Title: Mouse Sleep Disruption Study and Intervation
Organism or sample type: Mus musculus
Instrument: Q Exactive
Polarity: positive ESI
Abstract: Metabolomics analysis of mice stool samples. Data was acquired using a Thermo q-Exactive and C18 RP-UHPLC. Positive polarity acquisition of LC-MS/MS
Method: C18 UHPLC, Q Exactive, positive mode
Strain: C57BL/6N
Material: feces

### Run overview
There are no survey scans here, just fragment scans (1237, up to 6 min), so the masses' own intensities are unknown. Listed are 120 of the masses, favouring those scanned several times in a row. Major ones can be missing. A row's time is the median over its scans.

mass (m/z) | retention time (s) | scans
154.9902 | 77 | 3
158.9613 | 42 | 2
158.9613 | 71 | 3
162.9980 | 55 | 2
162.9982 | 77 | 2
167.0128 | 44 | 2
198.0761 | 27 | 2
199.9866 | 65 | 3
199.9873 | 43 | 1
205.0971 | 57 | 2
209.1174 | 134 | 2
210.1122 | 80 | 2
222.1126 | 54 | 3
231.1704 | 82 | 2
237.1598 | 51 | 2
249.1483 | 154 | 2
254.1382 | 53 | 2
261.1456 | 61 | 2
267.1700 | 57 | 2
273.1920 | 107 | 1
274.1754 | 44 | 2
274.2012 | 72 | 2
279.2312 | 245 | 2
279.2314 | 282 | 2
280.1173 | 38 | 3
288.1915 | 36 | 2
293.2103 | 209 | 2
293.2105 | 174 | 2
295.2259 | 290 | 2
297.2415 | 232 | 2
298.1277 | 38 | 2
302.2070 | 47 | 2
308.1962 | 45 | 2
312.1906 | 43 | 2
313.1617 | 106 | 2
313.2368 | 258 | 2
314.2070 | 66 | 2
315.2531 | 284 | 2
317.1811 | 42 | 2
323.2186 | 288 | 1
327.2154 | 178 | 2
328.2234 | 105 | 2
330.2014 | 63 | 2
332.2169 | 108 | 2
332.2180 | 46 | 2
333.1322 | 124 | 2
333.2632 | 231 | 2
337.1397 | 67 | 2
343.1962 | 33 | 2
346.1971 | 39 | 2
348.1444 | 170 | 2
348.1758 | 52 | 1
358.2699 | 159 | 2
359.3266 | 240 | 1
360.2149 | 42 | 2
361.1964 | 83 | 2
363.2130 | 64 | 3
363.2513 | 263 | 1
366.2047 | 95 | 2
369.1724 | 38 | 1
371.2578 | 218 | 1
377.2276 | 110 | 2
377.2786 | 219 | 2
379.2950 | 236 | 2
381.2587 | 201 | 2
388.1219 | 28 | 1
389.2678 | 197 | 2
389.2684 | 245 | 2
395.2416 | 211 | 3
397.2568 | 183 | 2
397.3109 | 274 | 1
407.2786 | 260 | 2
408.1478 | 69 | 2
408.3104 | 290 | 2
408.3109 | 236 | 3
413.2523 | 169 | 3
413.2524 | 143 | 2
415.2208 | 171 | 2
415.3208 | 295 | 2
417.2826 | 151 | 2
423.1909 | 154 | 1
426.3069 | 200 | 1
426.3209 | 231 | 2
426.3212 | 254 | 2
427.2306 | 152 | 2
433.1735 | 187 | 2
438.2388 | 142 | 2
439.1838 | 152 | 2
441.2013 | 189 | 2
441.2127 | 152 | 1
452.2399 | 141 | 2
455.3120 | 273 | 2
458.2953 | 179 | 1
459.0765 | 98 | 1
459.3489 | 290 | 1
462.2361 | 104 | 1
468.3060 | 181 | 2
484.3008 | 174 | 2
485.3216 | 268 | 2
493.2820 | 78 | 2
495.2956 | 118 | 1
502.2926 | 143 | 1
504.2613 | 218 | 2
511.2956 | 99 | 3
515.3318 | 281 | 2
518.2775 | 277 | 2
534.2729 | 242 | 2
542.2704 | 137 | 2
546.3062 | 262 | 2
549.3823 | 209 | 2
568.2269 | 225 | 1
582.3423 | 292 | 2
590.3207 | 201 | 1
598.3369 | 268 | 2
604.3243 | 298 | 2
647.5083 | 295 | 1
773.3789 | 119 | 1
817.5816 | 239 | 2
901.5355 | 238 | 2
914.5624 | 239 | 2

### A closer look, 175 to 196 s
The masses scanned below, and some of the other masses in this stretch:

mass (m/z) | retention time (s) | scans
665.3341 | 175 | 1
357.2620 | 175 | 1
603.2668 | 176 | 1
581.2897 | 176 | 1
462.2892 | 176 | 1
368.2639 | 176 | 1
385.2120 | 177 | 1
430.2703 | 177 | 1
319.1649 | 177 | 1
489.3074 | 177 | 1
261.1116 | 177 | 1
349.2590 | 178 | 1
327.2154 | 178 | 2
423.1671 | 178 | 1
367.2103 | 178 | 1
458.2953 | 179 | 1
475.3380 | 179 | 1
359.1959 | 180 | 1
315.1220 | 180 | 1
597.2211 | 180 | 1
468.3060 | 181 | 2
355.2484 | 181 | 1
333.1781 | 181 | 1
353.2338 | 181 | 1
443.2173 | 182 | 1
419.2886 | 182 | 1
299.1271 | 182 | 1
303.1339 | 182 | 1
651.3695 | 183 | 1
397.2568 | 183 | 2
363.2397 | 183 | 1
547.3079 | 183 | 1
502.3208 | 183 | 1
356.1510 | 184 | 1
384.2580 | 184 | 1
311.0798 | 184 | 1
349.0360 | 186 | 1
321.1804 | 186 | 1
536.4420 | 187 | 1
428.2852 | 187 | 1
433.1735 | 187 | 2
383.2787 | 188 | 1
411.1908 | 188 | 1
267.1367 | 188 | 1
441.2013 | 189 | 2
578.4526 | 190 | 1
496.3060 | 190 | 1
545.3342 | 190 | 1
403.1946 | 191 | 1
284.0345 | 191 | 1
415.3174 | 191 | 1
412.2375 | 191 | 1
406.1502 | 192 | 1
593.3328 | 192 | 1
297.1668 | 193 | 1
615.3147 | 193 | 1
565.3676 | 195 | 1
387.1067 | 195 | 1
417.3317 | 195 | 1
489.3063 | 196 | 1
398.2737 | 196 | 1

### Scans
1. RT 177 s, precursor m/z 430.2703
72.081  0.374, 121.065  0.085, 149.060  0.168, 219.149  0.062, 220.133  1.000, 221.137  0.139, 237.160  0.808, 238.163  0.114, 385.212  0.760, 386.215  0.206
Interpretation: Formula candidates: C24H36N3O4+ 0.38. Precursor loses C2H7N to 385.212. By mass alone: 72.081 C4H10N+.

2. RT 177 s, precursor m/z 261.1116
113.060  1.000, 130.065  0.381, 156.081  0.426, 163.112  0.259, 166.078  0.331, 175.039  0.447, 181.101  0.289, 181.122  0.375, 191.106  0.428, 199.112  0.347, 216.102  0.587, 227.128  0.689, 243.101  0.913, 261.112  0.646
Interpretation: Ion C15H17O4+, likely [M+H]+ of C15H16O4; structure open.
Peaks: 113.060 C6H9O2+; 163.112 C11H15O+ (C4H2O3 lost); 166.078 C13H10+•; 175.039 C10H7O3+ (C5H10O lost); 181.101 C14H13+ (CH4O4 lost); 191.106 C12H15O2+ (C3H2O2 lost); 199.112 C14H15O+ (CH2O3 lost); 243.101 C15H15O3+ (H2O lost); 261.112 C15H17O4+ precursor

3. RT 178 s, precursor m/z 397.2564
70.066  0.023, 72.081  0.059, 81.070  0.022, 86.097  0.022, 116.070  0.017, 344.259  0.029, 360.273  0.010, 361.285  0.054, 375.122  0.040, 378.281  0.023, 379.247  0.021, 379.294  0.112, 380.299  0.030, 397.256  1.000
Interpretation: Precursor loses H2O to 379.247. By mass alone: 116.070 C5H10NO2+, 86.097 C5H12N+, 81.070 C6H9+, 72.081 C4H10N+, 70.066 C4H8N+. Commonly read as 86.097 (leucine or isoleucine immonium), 70.066 (proline immonium), though other structures fit.

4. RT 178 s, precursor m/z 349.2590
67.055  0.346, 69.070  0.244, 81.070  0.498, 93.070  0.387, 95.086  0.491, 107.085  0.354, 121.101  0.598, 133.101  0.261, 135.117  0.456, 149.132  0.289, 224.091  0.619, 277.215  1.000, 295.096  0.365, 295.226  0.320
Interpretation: Precursor loses 3 H2O to 295.226. By mass alone: 149.132 C11H17+, 135.117 C10H15+, 133.101 C10H13+, 121.101 C9H13+, 107.085 C8H11+, 95.086 C7H11+, 93.070 C7H9+, 81.070 C6H9+, 69.070 C5H9+, 67.055 C5H7+.

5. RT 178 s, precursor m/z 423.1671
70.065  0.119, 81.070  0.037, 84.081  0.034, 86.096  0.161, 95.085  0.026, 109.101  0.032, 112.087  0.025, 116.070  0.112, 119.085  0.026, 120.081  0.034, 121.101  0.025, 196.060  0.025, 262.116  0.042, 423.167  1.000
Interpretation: Ion C22H28KN2O4+, likely [M+K]+ of C22H28N2O4; structure open. This ion alone may not settle the call.
Peaks: 70.065 C4H8N+; 81.070 C6H9+; 84.081 C5H10N+; 86.096 C5H12N+; 95.085 C7H11+; 109.101 C8H13+; 116.070 C5H10NO2+; 119.085 C9H11+; 120.081 C8H10N+; 121.101 C9H13+; 196.060 C9H10NO4+; 423.167 C22H28KN2O4+ precursor

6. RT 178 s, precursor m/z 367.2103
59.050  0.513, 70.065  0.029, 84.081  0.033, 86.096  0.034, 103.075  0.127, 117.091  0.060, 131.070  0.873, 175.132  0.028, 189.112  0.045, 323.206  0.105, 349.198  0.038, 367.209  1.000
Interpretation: By mass alone: 117.091 C6H13O2+, 59.050 C3H7O+.

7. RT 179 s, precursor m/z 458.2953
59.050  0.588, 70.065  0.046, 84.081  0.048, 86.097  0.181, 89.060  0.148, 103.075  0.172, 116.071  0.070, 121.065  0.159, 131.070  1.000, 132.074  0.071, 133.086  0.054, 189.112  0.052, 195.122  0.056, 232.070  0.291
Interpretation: Tentative composition C20H44NO10+.
Peaks: 59.050 C3H7O+; 89.060 C4H9O2+; 103.075 C5H11O2+; 121.065 C8H9O+; 131.070 C6H11O3+; 133.086 C6H13O3+; 189.112 C9H17O4+; 195.122 C8H19O5+

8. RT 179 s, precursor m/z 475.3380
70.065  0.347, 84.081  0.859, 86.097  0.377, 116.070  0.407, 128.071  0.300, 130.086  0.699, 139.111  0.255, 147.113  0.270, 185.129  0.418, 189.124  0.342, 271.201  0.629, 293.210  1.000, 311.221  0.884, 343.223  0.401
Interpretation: Tentative composition C24H47N2O7+.
Peaks: 70.065 C4H8N+; 84.081 C5H10N+; 86.097 C5H12N+; 116.070 C5H10NO2+; 128.071 C6H10NO2+; 130.086 C6H12NO2+; 139.111 C9H15O+; 147.113 C6H15N2O2+; 185.129 C9H17N2O2+; 189.124 C8H17N2O3+; 271.201 C14H27N2O3+; 311.221 C18H31O4+; 343.223 C17H31N2O5+

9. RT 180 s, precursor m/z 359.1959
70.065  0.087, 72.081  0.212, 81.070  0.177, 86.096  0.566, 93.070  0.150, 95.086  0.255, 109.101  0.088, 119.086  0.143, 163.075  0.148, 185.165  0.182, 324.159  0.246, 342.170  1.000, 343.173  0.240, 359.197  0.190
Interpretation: Ion C20H27N2O4+, likely [M+H]+ of C20H26N2O4; structure open. This scan alone may not settle the call.
Peaks: 70.065 C4H8N+; 72.081 C4H10N+; 81.070 C6H9+; 86.096 C5H12N+; 93.070 C7H9+; 95.086 C7H11+; 109.101 C8H13+; 119.086 C9H11+; 163.075 C10H11O2+; 185.165 C10H21N2O+; 324.159 C20H22NO3+ (H2O + NH3 lost); 342.170 C20H24NO4+ (NH3 lost); 359.197 C20H27N2O4+ precursor
Candidates for C20H26N2O4 [M+H]+, with the chance of each: O=C(O)CCCCCCCC1NC(C(=O)O)Cc2c1[nH]c1ccccc21 (in silico) 0.14; not listed 0.86

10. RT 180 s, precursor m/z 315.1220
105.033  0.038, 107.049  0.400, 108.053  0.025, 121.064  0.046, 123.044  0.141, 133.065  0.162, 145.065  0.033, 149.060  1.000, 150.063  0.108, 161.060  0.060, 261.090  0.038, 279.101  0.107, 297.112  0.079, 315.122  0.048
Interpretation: Ion C18H19O5+, likely [M+H]+ of C18H18O5; structure open. Class: Furanoid lignans.
Peaks: 107.049 C7H7O+; 121.064 C8H9O+; 123.044 C7H7O2+; 133.065 C9H9O+; 149.060 C9H9O2+; 161.060 C10H9O2+; 279.101 C18H15O3+ (2 H2O lost); 297.112 C18H17O4+ (H2O lost); 315.122 C18H19O5+ precursor
Candidates for C18H18O5 [M+H]+, with the chance of each: 4-Hydroxyenterolactone, O=C1OCC(Cc2cccc(O)c2)C1Cc1ccc(O)c(O)c1 0.23; 4'-Hydroxyenterolactone, O=C1OCC(Cc2ccc(O)c(O)c2)C1Cc1cccc(O)c1 0.20; 5-Hydroxyenterolactone, O=C1OCC(Cc2cccc(O)c2)C1Cc1cc(O)cc(O)c1 0.06; 2'-Hydroxyenterolactone, O=C1OCC(Cc2cccc(O)c2O)C1Cc1cccc(O)c1 0.05; not listed 0.46

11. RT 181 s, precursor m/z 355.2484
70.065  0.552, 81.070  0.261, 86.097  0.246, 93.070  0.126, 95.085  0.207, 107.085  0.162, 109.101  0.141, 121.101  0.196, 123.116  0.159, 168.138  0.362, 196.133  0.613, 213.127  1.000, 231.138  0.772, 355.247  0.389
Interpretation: By mass alone: 123.116 C9H15+, 121.101 C9H13+, 109.101 C8H13+, 107.085 C8H11+, 95.085 C7H11+, 93.070 C7H9+, 86.097 C5H12N+, 81.070 C6H9+, 70.065 C4H8N+. Commonly read as 86.097 (leucine or isoleucine immonium), 70.065 (proline immonium), though other structures fit.

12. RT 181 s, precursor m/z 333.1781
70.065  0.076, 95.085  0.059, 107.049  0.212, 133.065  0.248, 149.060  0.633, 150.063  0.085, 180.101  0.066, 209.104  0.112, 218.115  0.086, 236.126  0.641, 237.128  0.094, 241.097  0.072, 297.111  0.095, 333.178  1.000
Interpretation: Ion C16H26N2NaO4+, likely [M+Na]+ of C16H26N2O4; structure open.
Peaks: 70.065 C4H8N+; 95.085 C7H11+; 107.049 C7H7O+; 133.065 C9H9O+; 149.060 C9H9O2+; 180.101 C10H14NO2+; 209.104 C11H15NO3+•; 218.115 C11H17NNaO2+; 236.126 C11H19NNaO3+ (C5H7NO lost); 333.178 C16H26N2NaO4+ precursor

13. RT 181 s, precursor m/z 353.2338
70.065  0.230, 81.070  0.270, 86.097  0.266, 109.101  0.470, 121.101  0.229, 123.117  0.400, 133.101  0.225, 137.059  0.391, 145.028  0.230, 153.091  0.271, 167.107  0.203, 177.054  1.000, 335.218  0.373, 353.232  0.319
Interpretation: By mass alone: 133.101 C10H13+, 123.117 C9H15+, 121.101 C9H13+, 109.101 C8H13+, 86.097 C5H12N+, 81.070 C6H9+, 70.065 C4H8N+. Commonly read as 86.097 (leucine or isoleucine immonium), 70.065 (proline immonium), though other structures fit.

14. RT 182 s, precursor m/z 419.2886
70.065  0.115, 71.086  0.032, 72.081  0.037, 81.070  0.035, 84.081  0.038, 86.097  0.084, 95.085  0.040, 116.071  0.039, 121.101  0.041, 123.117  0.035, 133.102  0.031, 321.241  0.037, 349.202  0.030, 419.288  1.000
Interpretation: Tentative composition C22H40N2NaO4+. This ion alone may not settle the call.
Peaks: 70.065 C4H8N+; 71.086 C5H11+; 72.081 C4H10N+; 81.070 C6H9+; 84.081 C5H10N+; 86.097 C5H12N+; 95.085 C7H11+; 116.071 C5H10NO2+; 121.101 C9H13+; 123.117 C9H15+; 133.102 C10H13+; 419.288 C22H40N2NaO4+ precursor

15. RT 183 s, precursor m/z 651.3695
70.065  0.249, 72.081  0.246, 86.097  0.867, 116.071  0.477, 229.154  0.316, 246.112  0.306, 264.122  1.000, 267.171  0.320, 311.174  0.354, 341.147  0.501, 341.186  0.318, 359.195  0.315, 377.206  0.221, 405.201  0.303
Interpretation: Ion C29H52N6NaO9+, likely [M+Na]+ of C29H52N6O9; structure open. This ion alone may not settle the call.
Peaks: 70.065 C4H8N+; 72.081 C4H10N+; 86.097 C5H12N+; 116.071 C5H10NO2+; 229.154 C11H21N2O3+; 246.112 C14H16NO3+

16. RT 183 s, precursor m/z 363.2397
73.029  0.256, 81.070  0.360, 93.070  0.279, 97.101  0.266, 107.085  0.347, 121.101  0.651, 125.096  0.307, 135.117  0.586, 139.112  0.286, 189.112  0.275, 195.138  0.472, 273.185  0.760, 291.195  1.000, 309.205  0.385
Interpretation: By mass alone: 135.117 C10H15+, 121.101 C9H13+, 107.085 C8H11+, 97.101 C7H13+, 93.070 C7H9+, 81.070 C6H9+, 73.029 C3H5O2+.

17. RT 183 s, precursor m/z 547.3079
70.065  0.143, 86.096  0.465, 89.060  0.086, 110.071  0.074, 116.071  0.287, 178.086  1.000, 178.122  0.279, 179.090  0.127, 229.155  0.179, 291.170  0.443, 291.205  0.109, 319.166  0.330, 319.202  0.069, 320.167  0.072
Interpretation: Ion C28H43N4O7+, likely [M+H]+ of C28H42N4O7; structure open.
Peaks: 70.065 C4H8N+; 86.096 C5H12N+; 110.071 C5H8N3+; 116.071 C5H10NO2+; 178.086 C10H12NO2+; 178.122 C11H16NO+; 229.155 C11H21N2O3+; 291.170 C16H23N2O3+; 291.205 C17H27N2O2+; 319.166 C17H23N2O4+; 319.202 C18H27N2O3+

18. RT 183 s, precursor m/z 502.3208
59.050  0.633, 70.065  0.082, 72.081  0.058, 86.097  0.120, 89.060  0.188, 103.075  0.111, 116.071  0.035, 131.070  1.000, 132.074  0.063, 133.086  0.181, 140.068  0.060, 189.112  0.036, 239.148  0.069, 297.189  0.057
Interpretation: Tentative composition C22H48NO11+.
Peaks: 59.050 C3H7O+; 89.060 C4H9O2+; 103.075 C5H11O2+; 131.070 C6H11O3+; 133.086 C6H13O3+; 239.148 C10H23O6+

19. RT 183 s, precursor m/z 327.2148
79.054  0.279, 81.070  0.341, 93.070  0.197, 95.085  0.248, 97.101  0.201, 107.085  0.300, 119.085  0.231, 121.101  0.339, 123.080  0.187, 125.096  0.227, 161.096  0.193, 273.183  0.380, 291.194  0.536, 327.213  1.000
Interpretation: Precursor loses 2 H2O to 291.194, 3 H2O to 273.183. By mass alone: 121.101 C9H13+, 119.085 C9H11+, 107.085 C8H11+, 97.101 C7H13+, 95.085 C7H11+, 93.070 C7H9+, 81.070 C6H9+, 79.054 C6H7+.

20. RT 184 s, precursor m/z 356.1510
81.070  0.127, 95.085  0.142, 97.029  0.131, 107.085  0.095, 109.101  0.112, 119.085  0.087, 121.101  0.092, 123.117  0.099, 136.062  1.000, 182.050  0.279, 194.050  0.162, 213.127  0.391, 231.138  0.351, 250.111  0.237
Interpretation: By mass alone: 123.117 C9H15+, 121.101 C9H13+, 119.085 C9H11+, 109.101 C8H13+, 107.085 C8H11+, 97.029 C5H5O2+, 95.085 C7H11+, 81.070 C6H9+.

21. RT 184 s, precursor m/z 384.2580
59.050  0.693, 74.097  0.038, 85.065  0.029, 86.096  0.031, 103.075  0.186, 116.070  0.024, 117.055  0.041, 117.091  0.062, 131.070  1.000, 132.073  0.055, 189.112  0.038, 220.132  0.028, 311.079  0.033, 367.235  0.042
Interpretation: Ion C17H38NO8+, likely [M+NH4]+ of C17H34O8; structure open.
Peaks: 59.050 C3H7O+; 103.075 C5H11O2+; 117.055 C5H9O3+; 117.091 C6H13O2+; 131.070 C6H11O3+

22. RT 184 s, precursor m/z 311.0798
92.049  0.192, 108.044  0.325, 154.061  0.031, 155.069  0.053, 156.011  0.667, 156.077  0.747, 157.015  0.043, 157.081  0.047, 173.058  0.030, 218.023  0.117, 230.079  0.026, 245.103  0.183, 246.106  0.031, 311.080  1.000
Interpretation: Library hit: Sulfadimethoxine; C12H14N4O4S; [M+H]+; COc1cc(NS(=O)(=O)c2ccc(N)cc2)nc(OC)n1. Alternative with the same formula: Sulfadoxine (COc1ncnc(NS(=O)(=O)c2ccc(N)cc2)c1OC). Compound class: Benzene and substituted derivatives.
Peaks: 92.049 C6H6N+; 108.044 C6H6NO+; 154.061 C6H8N3O2+; 156.011 C6H6NO2S+; 156.077 C6H10N3O2+; 218.023 C6H8N3O4S+ (C6H7N lost); 245.103 C12H13N4O2+ (H2O2S lost); 311.080 C12H15N4O4S+ precursor

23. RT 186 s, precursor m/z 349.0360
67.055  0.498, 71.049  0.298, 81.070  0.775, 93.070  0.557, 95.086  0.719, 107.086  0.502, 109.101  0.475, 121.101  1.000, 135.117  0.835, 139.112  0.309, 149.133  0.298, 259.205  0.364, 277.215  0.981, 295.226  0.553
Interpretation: Comes out with scan 22, and together they fit one molecule, C12H14N4O4S, as [M+H]+ there and [M+K]+ here. Going by this scan only: By mass alone: 139.112 C9H15O+, 135.117 C10H15+, 121.101 C9H13+, 109.101 C8H13+, 107.086 C8H11+, 95.086 C7H11+, 93.070 C7H9+, 81.070 C6H9+, 71.049 C4H7O+, 67.055 C5H7+.

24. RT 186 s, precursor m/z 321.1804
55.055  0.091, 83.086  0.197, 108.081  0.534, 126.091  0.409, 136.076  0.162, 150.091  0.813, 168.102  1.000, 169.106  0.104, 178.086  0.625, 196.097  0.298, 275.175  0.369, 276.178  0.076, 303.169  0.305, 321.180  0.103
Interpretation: Ion C17H25N2O4+, likely [M+H]+ of C17H24N2O4; structure open.
Peaks: 55.055 C4H7+; 83.086 C6H11+; 108.081 C7H10N+; 126.091 C7H12NO+; 136.076 C8H10NO+; 150.091 C9H12NO+; 168.102 C9H14NO2+; 178.086 C10H12NO2+; 196.097 C10H14NO3+; 275.175 C16H23N2O2+ (CH2O2 lost); 303.169 C17H23N2O3+ (H2O lost); 321.180 C17H25N2O4+ precursor

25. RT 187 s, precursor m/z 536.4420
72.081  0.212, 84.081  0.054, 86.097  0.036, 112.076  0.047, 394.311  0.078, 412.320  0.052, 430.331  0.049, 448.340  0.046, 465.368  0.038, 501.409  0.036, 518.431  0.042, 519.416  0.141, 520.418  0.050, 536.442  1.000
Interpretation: Ion C31H58N3O4+, likely [M+H]+ of C31H57N3O4; structure open. Class: Steroids and steroid derivatives.
Peaks: 72.081 C4H10N+; 84.081 C5H10N+; 86.097 C5H12N+; 112.076 C6H10NO+; 448.340 C27H46NO4+ (C4H12N2 lost); 465.368 C27H49N2O4+ (C4H9N lost); 518.431 C31H56N3O3+ (H2O lost); 519.416 C31H55N2O4+ (NH3 lost); 536.442 C31H58N3O4+ precursor

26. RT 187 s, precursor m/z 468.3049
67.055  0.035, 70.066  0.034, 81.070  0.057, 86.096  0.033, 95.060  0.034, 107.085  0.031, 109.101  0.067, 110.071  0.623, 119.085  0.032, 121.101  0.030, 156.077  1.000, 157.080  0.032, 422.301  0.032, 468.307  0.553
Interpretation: Ion C24H42N3O6+, likely [M+H]+ of C24H41N3O6; structure open. Class: Carboxylic acids and derivatives.
Peaks: 81.070 C6H9+; 109.101 C8H13+; 110.071 C5H8N3+; 156.077 C6H10N3O2+; 468.307 C24H42N3O6+ precursor

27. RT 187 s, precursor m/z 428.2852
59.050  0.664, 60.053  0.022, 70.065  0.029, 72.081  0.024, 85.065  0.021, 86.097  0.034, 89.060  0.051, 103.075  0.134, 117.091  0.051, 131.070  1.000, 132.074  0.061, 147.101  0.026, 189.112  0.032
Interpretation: Ion C19H42NO9+, likely [M+NH4]+ of C19H38O9; structure open.
Peaks: 59.050 C3H7O+; 89.060 C4H9O2+; 103.075 C5H11O2+; 117.091 C6H13O2+; 131.070 C6H11O3+

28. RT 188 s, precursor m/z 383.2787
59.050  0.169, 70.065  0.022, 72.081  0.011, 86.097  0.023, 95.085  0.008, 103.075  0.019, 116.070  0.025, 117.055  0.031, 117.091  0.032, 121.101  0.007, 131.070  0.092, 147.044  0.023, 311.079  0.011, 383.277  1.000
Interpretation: By mass alone: 117.055 C5H9O3+, 116.070 C5H10NO2+, 86.097 C5H12N+, 72.081 C4H10N+, 70.065 C4H8N+, 59.050 C3H7O+.

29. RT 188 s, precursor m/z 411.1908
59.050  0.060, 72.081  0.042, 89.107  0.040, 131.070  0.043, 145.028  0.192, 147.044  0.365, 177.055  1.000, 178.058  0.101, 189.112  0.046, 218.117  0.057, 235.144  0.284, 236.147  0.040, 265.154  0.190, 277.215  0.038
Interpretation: Likely COc1cc(C=CC(=O)NCCCCNC(=O)C=Cc2ccc(O)cc2)ccc1O (C23H26N2O5, [M+H]+). Class: Cinnamic acids and derivatives.
Peaks: 59.050 C3H7O+; 72.081 C4H10N+; 89.107 C4H13N2+; 131.070 C6H11O3+; 145.028 C9H5O2+; 147.044 C9H7O2+ coumaroyl acylium; 177.055 C10H9O3+ feruloyl acylium; 189.112 C9H17O4+; 218.117 C13H16NO2+ (*CCCCNC(=O)C=Cc1ccc(O)cc1); 235.144 C13H19N2O2+ (*NCCCCNC(=O)C=Cc1ccc(O)cc1); 265.154 C14H21N2O3+
Candidates for C23H26N2O5 [M+H]+, with the chance of each: COc1cc(C=CC(=O)NCCCCNC(=O)C=Cc2ccc(O)cc2)ccc1O 0.72; Coumaroyl feruloylputrescine, COc1cc(C=CC(=O)N(CCCCN)C(=O)C=Cc2ccc(O)cc2)ccc1O 0.04; not listed 0.24

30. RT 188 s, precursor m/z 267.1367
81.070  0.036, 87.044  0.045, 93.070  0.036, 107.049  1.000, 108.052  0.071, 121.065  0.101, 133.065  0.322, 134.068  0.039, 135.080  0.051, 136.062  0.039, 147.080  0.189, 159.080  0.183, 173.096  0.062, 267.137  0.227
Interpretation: Ion C18H19O2+, likely [M+H]+ of C18H18O2; structure open.
Peaks: 87.044 C4H7O2+; 107.049 C7H7O+; 121.065 C8H9O+; 133.065 C9H9O+; 135.080 C9H11O+; 147.080 C10H11O+; 159.080 C11H11O+; 173.096 C12H13O+ (C6H6O lost); 267.137 C18H19O2+ precursor
Candidates for C18H18O2 [M+H]+, with the chance of each: 4b,5,6,10b,11,12-hexahydrochrysene-2,8-diol, Oc1ccc2c(c1)CCC1c3ccc(O)cc3CCC21 0.08; Oc1ccc2c(c1)CCC1(C2)Cc2ccc(O)cc2C1 0.05; Oc1ccc2c(c1)CC1(CC2)Cc2ccc(O)cc2C1 0.04; not listed 0.83

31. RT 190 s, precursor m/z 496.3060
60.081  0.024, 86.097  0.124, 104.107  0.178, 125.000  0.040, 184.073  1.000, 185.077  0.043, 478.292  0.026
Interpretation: [M+H]+ of PC 15:0, C23H46NO8P.
Peaks: 86.097 C5H12N+; 104.107 C5H14NO+; 184.073 C5H15NO4P+

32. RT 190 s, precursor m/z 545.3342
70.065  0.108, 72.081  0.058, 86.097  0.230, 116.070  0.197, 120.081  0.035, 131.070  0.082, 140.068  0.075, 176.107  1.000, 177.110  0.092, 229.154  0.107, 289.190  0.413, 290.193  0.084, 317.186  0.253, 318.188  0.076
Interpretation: Ion C29H45N4O6+, likely [M+H]+ of C29H44N4O6; structure open.
Peaks: 70.065 C4H8N+; 72.081 C4H10N+; 86.097 C5H12N+; 116.070 C5H10NO2+; 131.070 C6H11O3+; 176.107 C11H14NO+; 229.154 C11H21N2O3+; 289.190 C17H25N2O2+; 317.186 C18H25N2O3+

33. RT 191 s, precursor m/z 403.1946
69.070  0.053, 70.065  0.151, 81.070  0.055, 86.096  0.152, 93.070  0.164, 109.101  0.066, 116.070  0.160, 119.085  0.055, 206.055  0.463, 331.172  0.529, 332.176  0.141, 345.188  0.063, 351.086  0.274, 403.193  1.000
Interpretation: By mass alone: 119.085 C9H11+, 116.070 C5H10NO2+, 109.101 C8H13+, 93.070 C7H9+, 86.096 C5H12N+, 81.070 C6H9+, 70.065 C4H8N+, 69.070 C5H9+. Commonly read as 86.096 (leucine or isoleucine immonium), 70.065 (proline immonium), though other structures fit.

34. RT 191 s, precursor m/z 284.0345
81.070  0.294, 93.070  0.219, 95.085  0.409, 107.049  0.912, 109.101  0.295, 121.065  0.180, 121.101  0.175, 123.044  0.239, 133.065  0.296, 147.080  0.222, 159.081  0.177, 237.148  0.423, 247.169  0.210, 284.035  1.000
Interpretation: By mass alone: 123.044 C7H7O2+, 93.070 C7H9+, 81.070 C6H9+.

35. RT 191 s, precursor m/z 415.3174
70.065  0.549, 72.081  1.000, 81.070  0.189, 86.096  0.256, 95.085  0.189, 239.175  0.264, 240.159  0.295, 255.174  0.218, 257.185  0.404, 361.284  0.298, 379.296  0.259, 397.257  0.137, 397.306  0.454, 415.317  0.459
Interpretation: Ion C22H43N2O5+, likely [M+H]+ of C22H42N2O5; structure open.
Peaks: 70.065 C4H8N+; 72.081 C4H10N+; 81.070 C6H9+; 86.096 C5H12N+; 95.085 C7H11+; 239.175 C13H23N2O2+; 240.159 C13H22NO3+; 257.185 C13H25N2O3+; 361.284 C22H37N2O2+ (3 H2O lost); 379.296 C22H39N2O3+ (2 H2O lost); 397.306 C22H41N2O4+ (H2O lost); 415.317 C22H43N2O5+ precursor

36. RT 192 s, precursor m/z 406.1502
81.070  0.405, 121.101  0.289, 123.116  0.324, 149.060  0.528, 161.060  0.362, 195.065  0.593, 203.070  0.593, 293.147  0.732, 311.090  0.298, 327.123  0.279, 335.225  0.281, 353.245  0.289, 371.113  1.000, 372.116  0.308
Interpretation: Ion formula C20H24NO8+; adduct and structure open.
Peaks: 81.070 C6H9+; 121.101 C9H13+; 123.116 C9H15+; 149.060 C9H9O2+; 161.060 C10H9O2+; 195.065 C10H11O4+; 203.070 C12H11O3+; 311.090 C18H15O5+; 327.123 C19H19O5+ (CH5NO3 lost); 371.113 C20H19O7+ (H2O + NH3 lost)

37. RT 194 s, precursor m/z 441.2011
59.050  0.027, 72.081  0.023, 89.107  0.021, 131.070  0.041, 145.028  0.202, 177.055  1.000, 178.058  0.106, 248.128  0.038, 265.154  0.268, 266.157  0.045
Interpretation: [M+H]+ of Diferuloyl putrescine (C24H28N2O6); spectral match. COc1cc(C=CC(=O)NCCCCNC(=O)C=Cc2ccc(O)c(OC)c2)ccc1O.
Peaks: 145.028 C9H5O2+; 177.055 C10H9O3+ feruloyl acylium; 248.128 C14H18NO3+ (*CCCCNC(=O)C=Cc1ccc(O)c(OC)c1); 265.154 C14H21N2O3+ (*NCCCCNC(=O)C=Cc1ccc(O)c(OC)c1)

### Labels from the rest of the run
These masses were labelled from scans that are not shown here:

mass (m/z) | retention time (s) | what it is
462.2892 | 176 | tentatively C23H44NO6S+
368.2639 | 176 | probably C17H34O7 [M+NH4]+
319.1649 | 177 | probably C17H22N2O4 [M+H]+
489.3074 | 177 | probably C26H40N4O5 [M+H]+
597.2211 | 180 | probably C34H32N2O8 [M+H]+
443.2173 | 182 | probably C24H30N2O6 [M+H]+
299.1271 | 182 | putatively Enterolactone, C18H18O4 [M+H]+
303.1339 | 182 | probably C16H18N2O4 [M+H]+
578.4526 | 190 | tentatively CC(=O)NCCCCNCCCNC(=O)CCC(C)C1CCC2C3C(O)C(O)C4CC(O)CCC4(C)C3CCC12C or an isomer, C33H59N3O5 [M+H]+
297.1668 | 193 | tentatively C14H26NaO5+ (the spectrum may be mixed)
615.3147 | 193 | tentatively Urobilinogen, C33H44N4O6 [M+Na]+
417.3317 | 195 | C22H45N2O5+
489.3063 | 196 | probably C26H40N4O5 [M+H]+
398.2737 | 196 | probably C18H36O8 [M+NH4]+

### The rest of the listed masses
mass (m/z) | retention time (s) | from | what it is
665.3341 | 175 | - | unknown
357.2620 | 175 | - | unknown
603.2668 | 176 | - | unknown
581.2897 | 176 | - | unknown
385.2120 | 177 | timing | probably [M+H]+ of the molecule that gives 423.1671 (C22H28N2O4)
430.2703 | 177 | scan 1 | unknown
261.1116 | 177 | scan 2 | probably C15H16O4 [M+H]+
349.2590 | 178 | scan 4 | unknown
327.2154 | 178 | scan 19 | unknown
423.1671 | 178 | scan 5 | probably C22H28N2O4 [M+K]+
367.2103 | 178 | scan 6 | unknown
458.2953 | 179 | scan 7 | tentatively C20H44NO10+
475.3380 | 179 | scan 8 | tentatively C24H47N2O7+
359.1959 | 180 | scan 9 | probably C20H26N2O4 [M+H]+
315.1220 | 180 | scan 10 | probably C18H18O5 [M+H]+
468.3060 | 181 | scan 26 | probably C24H41N3O6 [M+H]+
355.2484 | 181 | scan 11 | unknown
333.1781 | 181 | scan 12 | probably C16H26N2O4 [M+Na]+
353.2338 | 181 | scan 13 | unknown
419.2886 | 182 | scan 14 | tentatively C22H40N2NaO4+
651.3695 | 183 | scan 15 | probably C29H52N6O9 [M+Na]+
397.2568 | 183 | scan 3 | unknown
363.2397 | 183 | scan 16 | unknown
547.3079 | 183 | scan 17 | probably C28H42N4O7 [M+H]+
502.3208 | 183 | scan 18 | tentatively C22H48NO11+
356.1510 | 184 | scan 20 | unknown
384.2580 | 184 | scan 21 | probably C17H34O8 [M+NH4]+
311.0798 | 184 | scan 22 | putatively Sulfadimethoxine or an isomer, C12H14N4O4S [M+H]+, often an added standard
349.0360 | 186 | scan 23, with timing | probably [M+K]+ of the molecule that gives 311.0798 (putatively Sulfadimethoxine or an isomer), often an added standard
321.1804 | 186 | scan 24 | probably C17H24N2O4 [M+H]+
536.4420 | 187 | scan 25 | probably C31H57N3O4 [M+H]+
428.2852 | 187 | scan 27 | probably C19H38O9 [M+NH4]+
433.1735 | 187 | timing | probably [M+Na]+ of the molecule that gives 411.1908 (C23H26N2O5)
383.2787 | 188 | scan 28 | unknown
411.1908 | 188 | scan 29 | likely COc1cc(C=CC(=O)NCCCCNC(=O)C=Cc2ccc(O)cc2)ccc1O, C23H26N2O5 [M+H]+
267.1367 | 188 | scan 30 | probably C18H18O2 [M+H]+
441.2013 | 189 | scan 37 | putatively Diferuloyl putrescine, C24H28N2O6 [M+H]+
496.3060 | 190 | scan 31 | PC 15:0, C23H46NO8P [M+H]+
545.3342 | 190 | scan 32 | probably C29H44N4O6 [M+H]+
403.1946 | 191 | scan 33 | unknown
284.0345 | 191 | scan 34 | unknown
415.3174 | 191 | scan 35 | probably C22H42N2O5 [M+H]+
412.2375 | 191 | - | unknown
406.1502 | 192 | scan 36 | C20H24NO8+
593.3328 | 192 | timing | probably [M+H]+ of the molecule that gives 615.3147 (tentatively Urobilinogen)
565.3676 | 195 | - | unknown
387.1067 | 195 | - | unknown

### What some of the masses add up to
- At 178 s, 2 masses probably come from one molecule, C22H28N2O4: 423.1671 [M+K]+ and 385.2120 [M+H]+.
- At 184 s, 2 masses probably come from one molecule, putatively Sulfadimethoxine or an isomer (C12H14N4O4S), often an added standard: 311.0798 [M+H]+ and 349.0360 [M+K]+.
- At 188 s, 2 masses probably come from one molecule, likely COc1cc(C=CC(=O)NCCCCNC(=O)C=Cc2ccc(O)cc2)ccc1O (C23H26N2O5): 411.1908 [M+H]+ and 433.1735 [M+Na]+.
- At 193 s, 2 masses probably come from one molecule, tentatively Urobilinogen (C33H44N4O6): 615.3147 [M+Na]+ and 593.3328 [M+H]+.